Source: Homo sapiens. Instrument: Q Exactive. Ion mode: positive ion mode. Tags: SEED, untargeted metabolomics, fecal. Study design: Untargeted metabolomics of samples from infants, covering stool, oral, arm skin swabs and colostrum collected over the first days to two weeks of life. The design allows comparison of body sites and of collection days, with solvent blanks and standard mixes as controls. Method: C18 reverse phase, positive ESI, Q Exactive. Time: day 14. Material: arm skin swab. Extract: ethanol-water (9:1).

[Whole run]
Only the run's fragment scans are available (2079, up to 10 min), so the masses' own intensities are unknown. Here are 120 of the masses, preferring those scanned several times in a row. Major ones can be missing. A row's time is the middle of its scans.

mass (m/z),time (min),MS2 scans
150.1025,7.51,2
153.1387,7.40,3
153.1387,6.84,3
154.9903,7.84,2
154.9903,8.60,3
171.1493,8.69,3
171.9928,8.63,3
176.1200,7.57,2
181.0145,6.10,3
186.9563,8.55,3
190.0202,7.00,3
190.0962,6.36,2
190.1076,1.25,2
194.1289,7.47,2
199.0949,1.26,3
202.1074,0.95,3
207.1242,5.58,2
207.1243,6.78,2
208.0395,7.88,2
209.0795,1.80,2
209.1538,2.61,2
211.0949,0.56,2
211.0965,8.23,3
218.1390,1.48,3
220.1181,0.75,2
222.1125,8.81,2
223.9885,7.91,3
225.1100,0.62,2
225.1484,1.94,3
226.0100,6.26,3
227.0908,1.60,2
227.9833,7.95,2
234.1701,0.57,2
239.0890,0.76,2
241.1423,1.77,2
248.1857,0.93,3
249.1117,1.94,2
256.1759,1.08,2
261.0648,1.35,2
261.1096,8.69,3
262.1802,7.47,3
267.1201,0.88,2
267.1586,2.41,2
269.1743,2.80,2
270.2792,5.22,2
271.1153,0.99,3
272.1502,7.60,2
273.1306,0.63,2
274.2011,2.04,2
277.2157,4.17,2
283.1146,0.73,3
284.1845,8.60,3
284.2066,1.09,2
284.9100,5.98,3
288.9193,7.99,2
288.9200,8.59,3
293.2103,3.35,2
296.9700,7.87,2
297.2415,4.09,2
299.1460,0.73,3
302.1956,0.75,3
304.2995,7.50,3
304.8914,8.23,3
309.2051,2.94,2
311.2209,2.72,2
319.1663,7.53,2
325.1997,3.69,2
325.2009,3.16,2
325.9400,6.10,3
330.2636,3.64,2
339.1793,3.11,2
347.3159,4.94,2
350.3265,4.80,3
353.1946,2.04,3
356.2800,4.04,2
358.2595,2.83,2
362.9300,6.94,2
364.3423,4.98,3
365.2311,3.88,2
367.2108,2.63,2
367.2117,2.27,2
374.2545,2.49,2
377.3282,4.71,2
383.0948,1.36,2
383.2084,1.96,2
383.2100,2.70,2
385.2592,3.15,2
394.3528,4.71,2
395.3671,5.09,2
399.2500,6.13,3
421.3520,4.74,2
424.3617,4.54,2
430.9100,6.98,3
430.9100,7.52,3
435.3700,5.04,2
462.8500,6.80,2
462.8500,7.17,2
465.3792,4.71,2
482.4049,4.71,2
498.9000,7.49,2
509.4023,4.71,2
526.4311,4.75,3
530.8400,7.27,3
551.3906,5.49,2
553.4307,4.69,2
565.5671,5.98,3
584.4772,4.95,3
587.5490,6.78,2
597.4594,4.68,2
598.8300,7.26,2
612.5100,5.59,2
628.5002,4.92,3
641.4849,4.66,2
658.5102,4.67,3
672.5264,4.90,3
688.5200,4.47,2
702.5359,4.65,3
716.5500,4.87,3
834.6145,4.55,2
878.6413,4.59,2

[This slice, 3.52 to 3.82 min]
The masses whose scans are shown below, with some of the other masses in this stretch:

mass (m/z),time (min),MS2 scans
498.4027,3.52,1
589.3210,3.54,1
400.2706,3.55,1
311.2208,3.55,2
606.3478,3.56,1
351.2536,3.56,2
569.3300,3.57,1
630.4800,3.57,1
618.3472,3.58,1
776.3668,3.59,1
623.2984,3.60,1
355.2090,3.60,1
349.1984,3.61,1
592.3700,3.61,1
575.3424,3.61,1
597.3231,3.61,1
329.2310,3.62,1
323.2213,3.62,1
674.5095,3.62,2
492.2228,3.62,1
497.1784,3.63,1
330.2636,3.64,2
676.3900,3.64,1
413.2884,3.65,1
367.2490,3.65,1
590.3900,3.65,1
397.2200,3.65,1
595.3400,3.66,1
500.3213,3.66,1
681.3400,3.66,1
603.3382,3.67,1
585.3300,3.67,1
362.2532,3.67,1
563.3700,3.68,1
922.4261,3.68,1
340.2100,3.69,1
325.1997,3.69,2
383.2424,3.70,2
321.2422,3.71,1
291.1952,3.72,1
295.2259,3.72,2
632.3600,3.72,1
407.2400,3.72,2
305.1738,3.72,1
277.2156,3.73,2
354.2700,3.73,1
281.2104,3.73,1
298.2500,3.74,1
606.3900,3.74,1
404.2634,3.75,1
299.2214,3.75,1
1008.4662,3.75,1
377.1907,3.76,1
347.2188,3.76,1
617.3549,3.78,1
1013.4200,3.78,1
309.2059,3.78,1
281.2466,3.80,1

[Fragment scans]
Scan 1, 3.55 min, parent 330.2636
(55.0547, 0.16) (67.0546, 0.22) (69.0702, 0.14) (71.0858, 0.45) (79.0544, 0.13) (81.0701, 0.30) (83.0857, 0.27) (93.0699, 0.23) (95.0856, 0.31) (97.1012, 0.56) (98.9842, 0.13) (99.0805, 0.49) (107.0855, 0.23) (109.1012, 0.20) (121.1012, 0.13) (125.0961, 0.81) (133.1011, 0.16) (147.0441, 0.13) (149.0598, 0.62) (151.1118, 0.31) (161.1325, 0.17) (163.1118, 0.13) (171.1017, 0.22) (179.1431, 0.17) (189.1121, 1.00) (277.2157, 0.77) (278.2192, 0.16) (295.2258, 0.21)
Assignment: Ion C18H36NO4+, likely [M+NH4]+ of C18H32O4; structure open. Confidence 0.97.

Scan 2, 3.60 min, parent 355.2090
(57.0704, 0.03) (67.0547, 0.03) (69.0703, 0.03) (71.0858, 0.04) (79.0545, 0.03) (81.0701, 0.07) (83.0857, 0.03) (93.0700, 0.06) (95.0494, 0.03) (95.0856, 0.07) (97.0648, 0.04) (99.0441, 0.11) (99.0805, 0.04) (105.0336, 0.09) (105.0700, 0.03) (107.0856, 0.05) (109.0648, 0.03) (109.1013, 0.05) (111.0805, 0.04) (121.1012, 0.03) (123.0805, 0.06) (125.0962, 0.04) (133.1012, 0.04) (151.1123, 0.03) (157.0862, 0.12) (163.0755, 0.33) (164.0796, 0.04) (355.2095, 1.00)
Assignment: Small ions: 157.0862 C8H13O3+, 107.0856 C8H11+, 95.0856 C7H11+, 93.0700 C7H9+, 81.0701 C6H9+.

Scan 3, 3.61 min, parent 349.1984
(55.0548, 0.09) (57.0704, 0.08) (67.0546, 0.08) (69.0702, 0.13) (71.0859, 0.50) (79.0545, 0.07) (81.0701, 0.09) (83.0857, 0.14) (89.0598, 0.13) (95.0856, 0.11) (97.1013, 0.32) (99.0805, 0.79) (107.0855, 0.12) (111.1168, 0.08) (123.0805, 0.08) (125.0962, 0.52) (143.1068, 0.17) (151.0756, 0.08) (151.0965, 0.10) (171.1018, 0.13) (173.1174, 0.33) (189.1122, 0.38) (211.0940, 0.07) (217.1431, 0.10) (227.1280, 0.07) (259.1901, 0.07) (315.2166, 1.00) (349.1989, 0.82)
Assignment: Tentative composition C18H30NaO5+. Another ion of the same compound would help confirm this. Confidence 0.76.

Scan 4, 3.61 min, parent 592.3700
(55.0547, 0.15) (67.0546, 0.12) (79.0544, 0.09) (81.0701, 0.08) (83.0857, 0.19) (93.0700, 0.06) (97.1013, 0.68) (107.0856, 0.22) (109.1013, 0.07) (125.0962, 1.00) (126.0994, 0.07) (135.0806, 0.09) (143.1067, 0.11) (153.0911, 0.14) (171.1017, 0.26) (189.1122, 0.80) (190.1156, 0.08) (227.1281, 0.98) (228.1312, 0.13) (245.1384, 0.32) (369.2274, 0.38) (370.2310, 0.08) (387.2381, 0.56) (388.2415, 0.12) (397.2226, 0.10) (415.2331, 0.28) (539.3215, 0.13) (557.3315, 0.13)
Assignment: Ion C29H54NO11+, likely [M+NH4]+ of C29H50O11; structure open. Confidence 1.00.

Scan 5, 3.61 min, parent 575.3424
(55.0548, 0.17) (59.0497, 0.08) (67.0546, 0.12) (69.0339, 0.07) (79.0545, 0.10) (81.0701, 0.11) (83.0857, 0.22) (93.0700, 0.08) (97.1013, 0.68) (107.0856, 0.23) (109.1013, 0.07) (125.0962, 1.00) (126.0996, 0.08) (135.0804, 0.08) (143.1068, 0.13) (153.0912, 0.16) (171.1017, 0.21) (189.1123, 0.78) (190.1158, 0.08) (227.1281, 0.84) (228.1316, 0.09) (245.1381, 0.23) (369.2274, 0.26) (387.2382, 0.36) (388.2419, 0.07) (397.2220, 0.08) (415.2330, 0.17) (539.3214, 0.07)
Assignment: Elutes with scan 4, and the two masses fit one molecule, C29H50O11, as [M+NH4]+ there and [M+H]+ here. So this ion is probably C29H51O11+.

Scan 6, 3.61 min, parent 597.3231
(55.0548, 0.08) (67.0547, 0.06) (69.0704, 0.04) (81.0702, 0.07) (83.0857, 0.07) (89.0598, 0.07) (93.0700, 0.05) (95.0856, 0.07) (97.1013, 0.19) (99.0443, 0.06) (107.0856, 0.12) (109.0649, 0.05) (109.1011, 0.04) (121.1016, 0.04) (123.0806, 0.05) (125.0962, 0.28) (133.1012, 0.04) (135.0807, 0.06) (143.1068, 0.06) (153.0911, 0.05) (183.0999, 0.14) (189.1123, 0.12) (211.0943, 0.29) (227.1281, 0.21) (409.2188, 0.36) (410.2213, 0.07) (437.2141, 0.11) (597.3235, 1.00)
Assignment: Appears at about the same time as scan 4, and the two masses fit one molecule, C29H50O11, as [M+NH4]+ there and [M+Na]+ here. The ion is then C29H50NaO11+.

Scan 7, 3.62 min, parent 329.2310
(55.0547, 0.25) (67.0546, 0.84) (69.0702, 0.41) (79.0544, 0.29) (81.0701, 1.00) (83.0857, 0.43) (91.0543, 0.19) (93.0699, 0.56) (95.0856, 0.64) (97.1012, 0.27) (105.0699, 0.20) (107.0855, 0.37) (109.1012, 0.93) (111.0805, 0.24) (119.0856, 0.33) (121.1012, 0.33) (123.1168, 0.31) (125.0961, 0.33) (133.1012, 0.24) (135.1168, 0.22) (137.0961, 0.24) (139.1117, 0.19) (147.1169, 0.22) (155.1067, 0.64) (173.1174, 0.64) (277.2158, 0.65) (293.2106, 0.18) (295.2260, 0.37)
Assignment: Level 3: related to FA 18:2;O, with +O2 (+31.9898 Da). Formula C18H32O5, [M+H]+. Suggests two more oxygens. The formula is firmer than the structure.

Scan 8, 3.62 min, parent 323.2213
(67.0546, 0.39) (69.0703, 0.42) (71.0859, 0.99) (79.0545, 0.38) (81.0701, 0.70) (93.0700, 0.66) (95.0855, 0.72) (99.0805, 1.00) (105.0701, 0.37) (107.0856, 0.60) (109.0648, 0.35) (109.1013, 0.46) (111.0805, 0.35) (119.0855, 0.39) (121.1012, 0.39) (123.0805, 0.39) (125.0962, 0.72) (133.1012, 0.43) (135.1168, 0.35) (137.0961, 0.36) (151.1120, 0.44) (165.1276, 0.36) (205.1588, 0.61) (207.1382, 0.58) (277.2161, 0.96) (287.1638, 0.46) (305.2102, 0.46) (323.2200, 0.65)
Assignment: The ion is C19H31O4+. Confidence 1.00.

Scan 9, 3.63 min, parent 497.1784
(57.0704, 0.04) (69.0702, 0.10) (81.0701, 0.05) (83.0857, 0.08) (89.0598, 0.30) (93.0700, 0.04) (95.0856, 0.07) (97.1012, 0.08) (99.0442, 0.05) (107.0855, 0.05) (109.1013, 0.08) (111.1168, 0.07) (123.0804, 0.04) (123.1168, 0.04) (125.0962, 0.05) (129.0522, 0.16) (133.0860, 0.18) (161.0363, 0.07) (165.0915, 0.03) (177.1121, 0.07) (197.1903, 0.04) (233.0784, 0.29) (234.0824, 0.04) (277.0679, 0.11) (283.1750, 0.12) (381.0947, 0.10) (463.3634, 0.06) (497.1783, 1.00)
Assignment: Ion C25H30NaO9+, likely [M+Na]+ of C25H30O9; structure open. A better scan would help confirm this. Confidence 0.81.

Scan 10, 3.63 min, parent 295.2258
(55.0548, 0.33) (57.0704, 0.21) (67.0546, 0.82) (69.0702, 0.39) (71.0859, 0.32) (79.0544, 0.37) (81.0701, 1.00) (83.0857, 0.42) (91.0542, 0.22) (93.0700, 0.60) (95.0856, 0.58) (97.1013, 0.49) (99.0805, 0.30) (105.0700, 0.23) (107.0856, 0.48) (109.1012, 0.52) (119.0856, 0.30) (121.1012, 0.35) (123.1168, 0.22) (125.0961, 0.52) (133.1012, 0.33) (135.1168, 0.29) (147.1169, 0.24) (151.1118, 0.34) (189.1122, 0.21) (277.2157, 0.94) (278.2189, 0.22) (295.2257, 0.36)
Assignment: Comes out with scan 1, and together they fit one molecule, C18H32O4, as [M+NH4]+ there and [M+H-H2O]+ here. So this ion is probably C18H31O3+.

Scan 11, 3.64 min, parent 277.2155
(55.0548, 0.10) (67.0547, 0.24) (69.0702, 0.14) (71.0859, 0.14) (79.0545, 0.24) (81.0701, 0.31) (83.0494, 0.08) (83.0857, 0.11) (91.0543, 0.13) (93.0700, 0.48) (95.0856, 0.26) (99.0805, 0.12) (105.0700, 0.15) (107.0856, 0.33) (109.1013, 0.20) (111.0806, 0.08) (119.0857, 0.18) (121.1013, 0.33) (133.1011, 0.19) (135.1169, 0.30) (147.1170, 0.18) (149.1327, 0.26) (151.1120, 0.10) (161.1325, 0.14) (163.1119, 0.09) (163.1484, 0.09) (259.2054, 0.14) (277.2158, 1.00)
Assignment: The ion is C18H29O2+. Confidence 1.00.

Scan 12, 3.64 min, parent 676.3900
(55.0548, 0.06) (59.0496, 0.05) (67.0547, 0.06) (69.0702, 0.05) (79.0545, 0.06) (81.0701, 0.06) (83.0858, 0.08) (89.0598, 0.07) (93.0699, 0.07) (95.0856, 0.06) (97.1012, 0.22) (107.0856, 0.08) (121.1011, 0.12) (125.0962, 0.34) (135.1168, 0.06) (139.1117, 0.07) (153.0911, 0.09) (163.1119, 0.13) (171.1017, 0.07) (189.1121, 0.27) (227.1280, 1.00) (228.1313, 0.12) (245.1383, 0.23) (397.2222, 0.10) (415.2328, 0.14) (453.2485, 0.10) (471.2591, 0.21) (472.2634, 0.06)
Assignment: Candidate ion formulas, none certain: C33H58NO13+, score 0.30. Small ions: 121.1011 C9H13+, 107.0856 C8H11+, 97.1012 C7H13+, 93.0699 C7H9+, 83.0858 C6H11+.

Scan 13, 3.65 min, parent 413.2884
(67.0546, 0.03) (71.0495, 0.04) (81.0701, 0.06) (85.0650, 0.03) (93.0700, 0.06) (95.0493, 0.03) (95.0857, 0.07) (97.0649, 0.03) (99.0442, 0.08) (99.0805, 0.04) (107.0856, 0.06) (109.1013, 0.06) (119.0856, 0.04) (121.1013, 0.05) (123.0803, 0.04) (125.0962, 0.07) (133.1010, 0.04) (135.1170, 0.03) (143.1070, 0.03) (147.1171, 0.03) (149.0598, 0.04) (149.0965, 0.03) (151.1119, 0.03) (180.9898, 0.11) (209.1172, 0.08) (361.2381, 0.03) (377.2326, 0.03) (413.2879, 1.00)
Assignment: Tentative composition C23H41O6+. A better scan would help confirm this. Confidence 0.70.

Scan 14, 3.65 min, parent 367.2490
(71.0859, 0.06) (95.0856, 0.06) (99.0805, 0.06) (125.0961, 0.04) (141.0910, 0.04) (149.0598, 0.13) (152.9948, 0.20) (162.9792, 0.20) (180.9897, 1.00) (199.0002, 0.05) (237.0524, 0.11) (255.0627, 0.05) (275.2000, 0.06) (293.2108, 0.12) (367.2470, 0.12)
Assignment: Tentative composition C21H35O5+. A better scan would help confirm this. Some main peaks are unassigned, so the spectrum may be mixed.

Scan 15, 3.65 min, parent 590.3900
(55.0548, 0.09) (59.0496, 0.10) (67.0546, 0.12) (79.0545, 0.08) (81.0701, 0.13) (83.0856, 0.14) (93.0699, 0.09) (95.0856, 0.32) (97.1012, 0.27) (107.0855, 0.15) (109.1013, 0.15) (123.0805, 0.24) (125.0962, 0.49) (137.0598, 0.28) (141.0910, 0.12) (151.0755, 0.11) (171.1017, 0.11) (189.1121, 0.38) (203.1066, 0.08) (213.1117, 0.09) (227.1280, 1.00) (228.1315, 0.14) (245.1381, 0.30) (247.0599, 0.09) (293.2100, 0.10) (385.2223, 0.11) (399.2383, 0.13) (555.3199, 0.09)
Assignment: Tentative composition C30H56NO10+. Another ion of the same compound would help confirm this. Confidence 0.71.

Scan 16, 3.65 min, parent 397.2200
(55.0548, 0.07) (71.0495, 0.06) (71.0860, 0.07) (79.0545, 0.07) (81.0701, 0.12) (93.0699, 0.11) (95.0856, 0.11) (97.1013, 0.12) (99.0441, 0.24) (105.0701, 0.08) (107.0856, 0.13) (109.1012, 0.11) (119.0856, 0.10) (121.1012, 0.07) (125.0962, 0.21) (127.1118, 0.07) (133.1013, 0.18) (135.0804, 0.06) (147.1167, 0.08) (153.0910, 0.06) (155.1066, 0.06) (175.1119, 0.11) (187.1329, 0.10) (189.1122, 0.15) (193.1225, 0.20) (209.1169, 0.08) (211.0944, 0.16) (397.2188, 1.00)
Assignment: Tentative composition C19H34NaO7+. Another ion of the same compound would help confirm this. Confidence 0.57.

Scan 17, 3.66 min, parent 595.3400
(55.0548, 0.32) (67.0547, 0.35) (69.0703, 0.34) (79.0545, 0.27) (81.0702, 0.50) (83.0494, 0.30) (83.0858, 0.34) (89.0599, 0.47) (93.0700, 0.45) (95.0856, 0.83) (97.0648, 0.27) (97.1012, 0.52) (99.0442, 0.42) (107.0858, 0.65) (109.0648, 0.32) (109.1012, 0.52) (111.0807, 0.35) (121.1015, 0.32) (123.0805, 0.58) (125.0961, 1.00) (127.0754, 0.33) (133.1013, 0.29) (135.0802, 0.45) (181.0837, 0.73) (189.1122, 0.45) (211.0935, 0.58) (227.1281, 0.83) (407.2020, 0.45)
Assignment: Small ions: 109.1012 C8H13+, 107.0858 C8H11+, 97.1012 C7H13+, 95.0856 C7H11+, 81.0702 C6H9+.

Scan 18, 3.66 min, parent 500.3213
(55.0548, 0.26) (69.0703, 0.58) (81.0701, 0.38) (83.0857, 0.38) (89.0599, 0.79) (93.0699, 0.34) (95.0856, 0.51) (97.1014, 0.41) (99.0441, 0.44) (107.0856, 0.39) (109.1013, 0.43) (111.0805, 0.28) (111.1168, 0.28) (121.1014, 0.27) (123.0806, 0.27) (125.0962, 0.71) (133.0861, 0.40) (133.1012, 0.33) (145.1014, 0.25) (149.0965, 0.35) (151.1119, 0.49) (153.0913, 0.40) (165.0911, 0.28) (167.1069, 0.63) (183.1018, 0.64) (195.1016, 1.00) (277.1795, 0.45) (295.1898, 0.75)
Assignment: Ion C26H46NO8+, likely [M+NH4]+ of C26H42O8; structure open. A better scan would help confirm this. Confidence 0.87.

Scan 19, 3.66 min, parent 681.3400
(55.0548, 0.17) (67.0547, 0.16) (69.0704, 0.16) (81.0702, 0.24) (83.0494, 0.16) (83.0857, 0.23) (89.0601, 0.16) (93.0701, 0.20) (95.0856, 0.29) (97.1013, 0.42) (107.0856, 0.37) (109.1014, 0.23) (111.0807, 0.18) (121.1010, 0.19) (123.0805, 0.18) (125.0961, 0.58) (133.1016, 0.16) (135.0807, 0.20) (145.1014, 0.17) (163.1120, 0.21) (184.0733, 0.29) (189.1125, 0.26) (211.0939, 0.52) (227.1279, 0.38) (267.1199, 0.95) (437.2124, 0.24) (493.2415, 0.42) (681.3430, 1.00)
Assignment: Small ions: 109.1014 C8H13+, 107.0856 C8H11+, 97.1013 C7H13+, 95.0856 C7H11+, 81.0702 C6H9+.

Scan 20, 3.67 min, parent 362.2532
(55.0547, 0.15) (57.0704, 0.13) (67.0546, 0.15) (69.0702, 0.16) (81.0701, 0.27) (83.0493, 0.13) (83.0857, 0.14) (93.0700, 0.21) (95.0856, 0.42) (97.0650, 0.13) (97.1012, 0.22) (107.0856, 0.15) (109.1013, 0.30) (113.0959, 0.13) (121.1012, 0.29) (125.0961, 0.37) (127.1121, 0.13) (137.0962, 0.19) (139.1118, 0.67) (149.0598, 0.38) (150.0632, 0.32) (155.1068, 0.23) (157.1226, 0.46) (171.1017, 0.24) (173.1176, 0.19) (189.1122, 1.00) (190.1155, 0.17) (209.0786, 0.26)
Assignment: Assigned ions: 189.1122 C9H17O4+, 157.1226 C9H17O2+, 139.1118 C9H15O+, 95.0856 C7H11+. Ion C18H36NO6+, likely [M+NH4]+ of C18H32O6; structure open. Confidence 0.92.

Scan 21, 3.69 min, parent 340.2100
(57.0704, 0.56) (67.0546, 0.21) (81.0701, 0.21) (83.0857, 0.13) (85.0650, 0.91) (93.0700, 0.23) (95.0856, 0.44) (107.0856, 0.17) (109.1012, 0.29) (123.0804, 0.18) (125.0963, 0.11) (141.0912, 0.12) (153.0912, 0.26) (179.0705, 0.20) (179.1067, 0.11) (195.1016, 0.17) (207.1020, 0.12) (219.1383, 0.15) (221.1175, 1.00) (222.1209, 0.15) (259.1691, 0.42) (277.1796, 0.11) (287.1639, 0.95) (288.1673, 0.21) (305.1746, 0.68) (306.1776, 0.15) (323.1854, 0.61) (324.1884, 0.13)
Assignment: Ion C18H30NO5+, likely [M+NH4]+ of C18H26O5; structure open. Confidence 0.98.

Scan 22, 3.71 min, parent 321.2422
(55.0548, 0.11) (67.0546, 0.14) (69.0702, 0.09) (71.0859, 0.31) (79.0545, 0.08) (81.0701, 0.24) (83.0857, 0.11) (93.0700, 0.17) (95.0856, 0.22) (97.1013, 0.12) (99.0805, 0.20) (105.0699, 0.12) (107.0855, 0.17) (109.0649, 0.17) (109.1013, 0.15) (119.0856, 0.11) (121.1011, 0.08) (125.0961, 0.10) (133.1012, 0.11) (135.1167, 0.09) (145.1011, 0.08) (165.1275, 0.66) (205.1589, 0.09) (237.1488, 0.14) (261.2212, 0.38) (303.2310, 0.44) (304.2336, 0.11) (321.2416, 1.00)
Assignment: Assigned ions: 303.2310 C20H31O2+, 261.2212 C18H29O+, 165.1275 C11H17O+. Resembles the [M+H-2H2O]+ spectrum of 8-hydroxy-8-(3-octyloxiran-2-yl)octanoic acid (CCCCCCCCC1OC1C(O)CCCCCCC(=O)O, m/z 279.2319); the precursor differs by +C2H2O. That gives C20H33O3+. The link is tentative.

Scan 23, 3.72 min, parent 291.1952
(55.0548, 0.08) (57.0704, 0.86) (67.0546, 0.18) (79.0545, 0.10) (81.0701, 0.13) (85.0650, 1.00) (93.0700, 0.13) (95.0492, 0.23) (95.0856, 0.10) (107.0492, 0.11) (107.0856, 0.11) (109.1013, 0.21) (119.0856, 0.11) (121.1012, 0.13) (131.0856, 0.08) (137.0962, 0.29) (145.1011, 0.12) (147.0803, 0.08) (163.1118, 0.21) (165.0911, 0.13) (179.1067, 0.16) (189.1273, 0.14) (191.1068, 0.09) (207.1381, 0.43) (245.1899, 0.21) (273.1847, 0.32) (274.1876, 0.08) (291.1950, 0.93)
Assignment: The ion is C18H27O3+. Confidence 0.99.

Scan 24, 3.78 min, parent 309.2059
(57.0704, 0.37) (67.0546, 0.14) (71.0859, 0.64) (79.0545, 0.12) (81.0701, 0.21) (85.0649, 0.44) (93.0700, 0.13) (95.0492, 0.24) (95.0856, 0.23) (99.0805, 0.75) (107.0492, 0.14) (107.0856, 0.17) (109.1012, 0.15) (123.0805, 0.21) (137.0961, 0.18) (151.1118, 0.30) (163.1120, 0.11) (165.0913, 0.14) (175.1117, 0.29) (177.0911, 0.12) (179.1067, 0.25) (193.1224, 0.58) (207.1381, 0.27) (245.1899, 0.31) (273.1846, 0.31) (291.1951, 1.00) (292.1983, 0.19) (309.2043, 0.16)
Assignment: A weak lead: FA 18:4;O2, C18H28O4, [M+H]+. Confidence 0.68.

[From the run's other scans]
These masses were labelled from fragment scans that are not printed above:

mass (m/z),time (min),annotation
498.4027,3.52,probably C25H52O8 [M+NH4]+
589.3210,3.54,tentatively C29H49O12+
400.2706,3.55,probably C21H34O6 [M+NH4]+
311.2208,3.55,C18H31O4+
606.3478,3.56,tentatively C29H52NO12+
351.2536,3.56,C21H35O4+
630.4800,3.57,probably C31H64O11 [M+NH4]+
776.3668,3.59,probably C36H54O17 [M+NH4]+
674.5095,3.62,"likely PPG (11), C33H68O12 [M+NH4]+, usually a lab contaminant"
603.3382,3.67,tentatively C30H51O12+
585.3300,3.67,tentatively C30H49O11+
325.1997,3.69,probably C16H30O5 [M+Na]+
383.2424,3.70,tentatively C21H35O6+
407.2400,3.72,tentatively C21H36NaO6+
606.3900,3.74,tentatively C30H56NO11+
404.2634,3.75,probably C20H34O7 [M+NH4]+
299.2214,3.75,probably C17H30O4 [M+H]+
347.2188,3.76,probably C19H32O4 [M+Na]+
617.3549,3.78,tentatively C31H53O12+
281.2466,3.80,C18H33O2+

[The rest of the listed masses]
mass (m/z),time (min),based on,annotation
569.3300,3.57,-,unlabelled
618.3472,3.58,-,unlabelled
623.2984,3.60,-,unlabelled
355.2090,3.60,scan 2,unlabelled
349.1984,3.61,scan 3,tentatively C18H30NaO5+
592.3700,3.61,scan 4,probably C29H50O11 [M+NH4]+
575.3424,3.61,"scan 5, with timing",probably [M+H]+ of the molecule that gives 592.3700 (C29H50O11)
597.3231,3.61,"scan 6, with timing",probably [M+Na]+ of the molecule that gives 592.3700 (C29H50O11)
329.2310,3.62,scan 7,probably C18H32O5 [M+H]+
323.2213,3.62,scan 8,C19H31O4+
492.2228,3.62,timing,probably [M+NH4]+ of the molecule that gives 497.1784 (C25H30O9)
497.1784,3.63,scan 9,probably C25H30O9 [M+Na]+
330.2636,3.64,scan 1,probably C18H32O4 [M+NH4]+
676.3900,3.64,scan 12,unlabelled
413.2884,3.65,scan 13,tentatively C23H41O6+
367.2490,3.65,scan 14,tentatively C21H35O5+ (the spectrum may be mixed)
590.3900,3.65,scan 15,tentatively C30H56NO10+
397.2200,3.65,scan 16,tentatively C19H34NaO7+
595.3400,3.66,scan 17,unlabelled
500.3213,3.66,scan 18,probably C26H42O8 [M+NH4]+
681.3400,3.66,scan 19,unlabelled
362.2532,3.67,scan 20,probably C18H32O6 [M+NH4]+
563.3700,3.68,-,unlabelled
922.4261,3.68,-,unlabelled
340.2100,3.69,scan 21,probably C18H26O5 [M+NH4]+
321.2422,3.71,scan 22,C20H33O3+
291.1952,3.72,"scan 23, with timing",probably [M+H-H2O]+ of the molecule that gives 309.2059 (tentatively FA 18:4;O2)
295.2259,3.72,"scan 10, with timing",probably [M+H-H2O]+ of the molecule that gives 330.2636 (C18H32O4)
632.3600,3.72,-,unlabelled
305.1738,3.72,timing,probably [M+H-H2O]+ of the molecule that gives 340.2100 (C18H26O5)
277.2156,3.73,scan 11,C18H29O2+
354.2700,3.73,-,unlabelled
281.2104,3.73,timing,probably [M+H-H2O]+ of the molecule that gives 299.2214 (C17H30O4)
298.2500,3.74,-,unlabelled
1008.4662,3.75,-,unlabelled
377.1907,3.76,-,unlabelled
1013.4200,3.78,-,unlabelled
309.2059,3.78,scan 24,"tentatively FA 18:4;O2, C18H28O4 [M+H]+"

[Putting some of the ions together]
- At 3.61 min, 3 masses probably come from one molecule, C29H50O11: 592.3700 [M+NH4]+, 575.3424 [M+H]+ and 597.3231 [M+Na]+.
- At 3.63 min, 2 masses probably come from one molecule, C25H30O9: 497.1784 [M+Na]+ and 492.2228 [M+NH4]+.
- At 3.64 min, 2 masses probably come from one molecule, C18H32O4: 330.2636 [M+NH4]+ and 295.2259 [M+H-H2O]+.
- At 3.69 min, 2 masses probably come from one molecule, C18H26O5: 340.2100 [M+NH4]+ and 305.1738 [M+H-H2O]+.
- At 3.75 min, 2 masses probably come from one molecule, C17H30O4: 299.2214 [M+H]+ and 281.2104 [M+H-H2O]+.
- At 3.78 min, 2 masses probably come from one molecule, tentatively FA 18:4;O2 (C18H28O4): 309.2059 [M+H]+ and 291.1952 [M+H-H2O]+.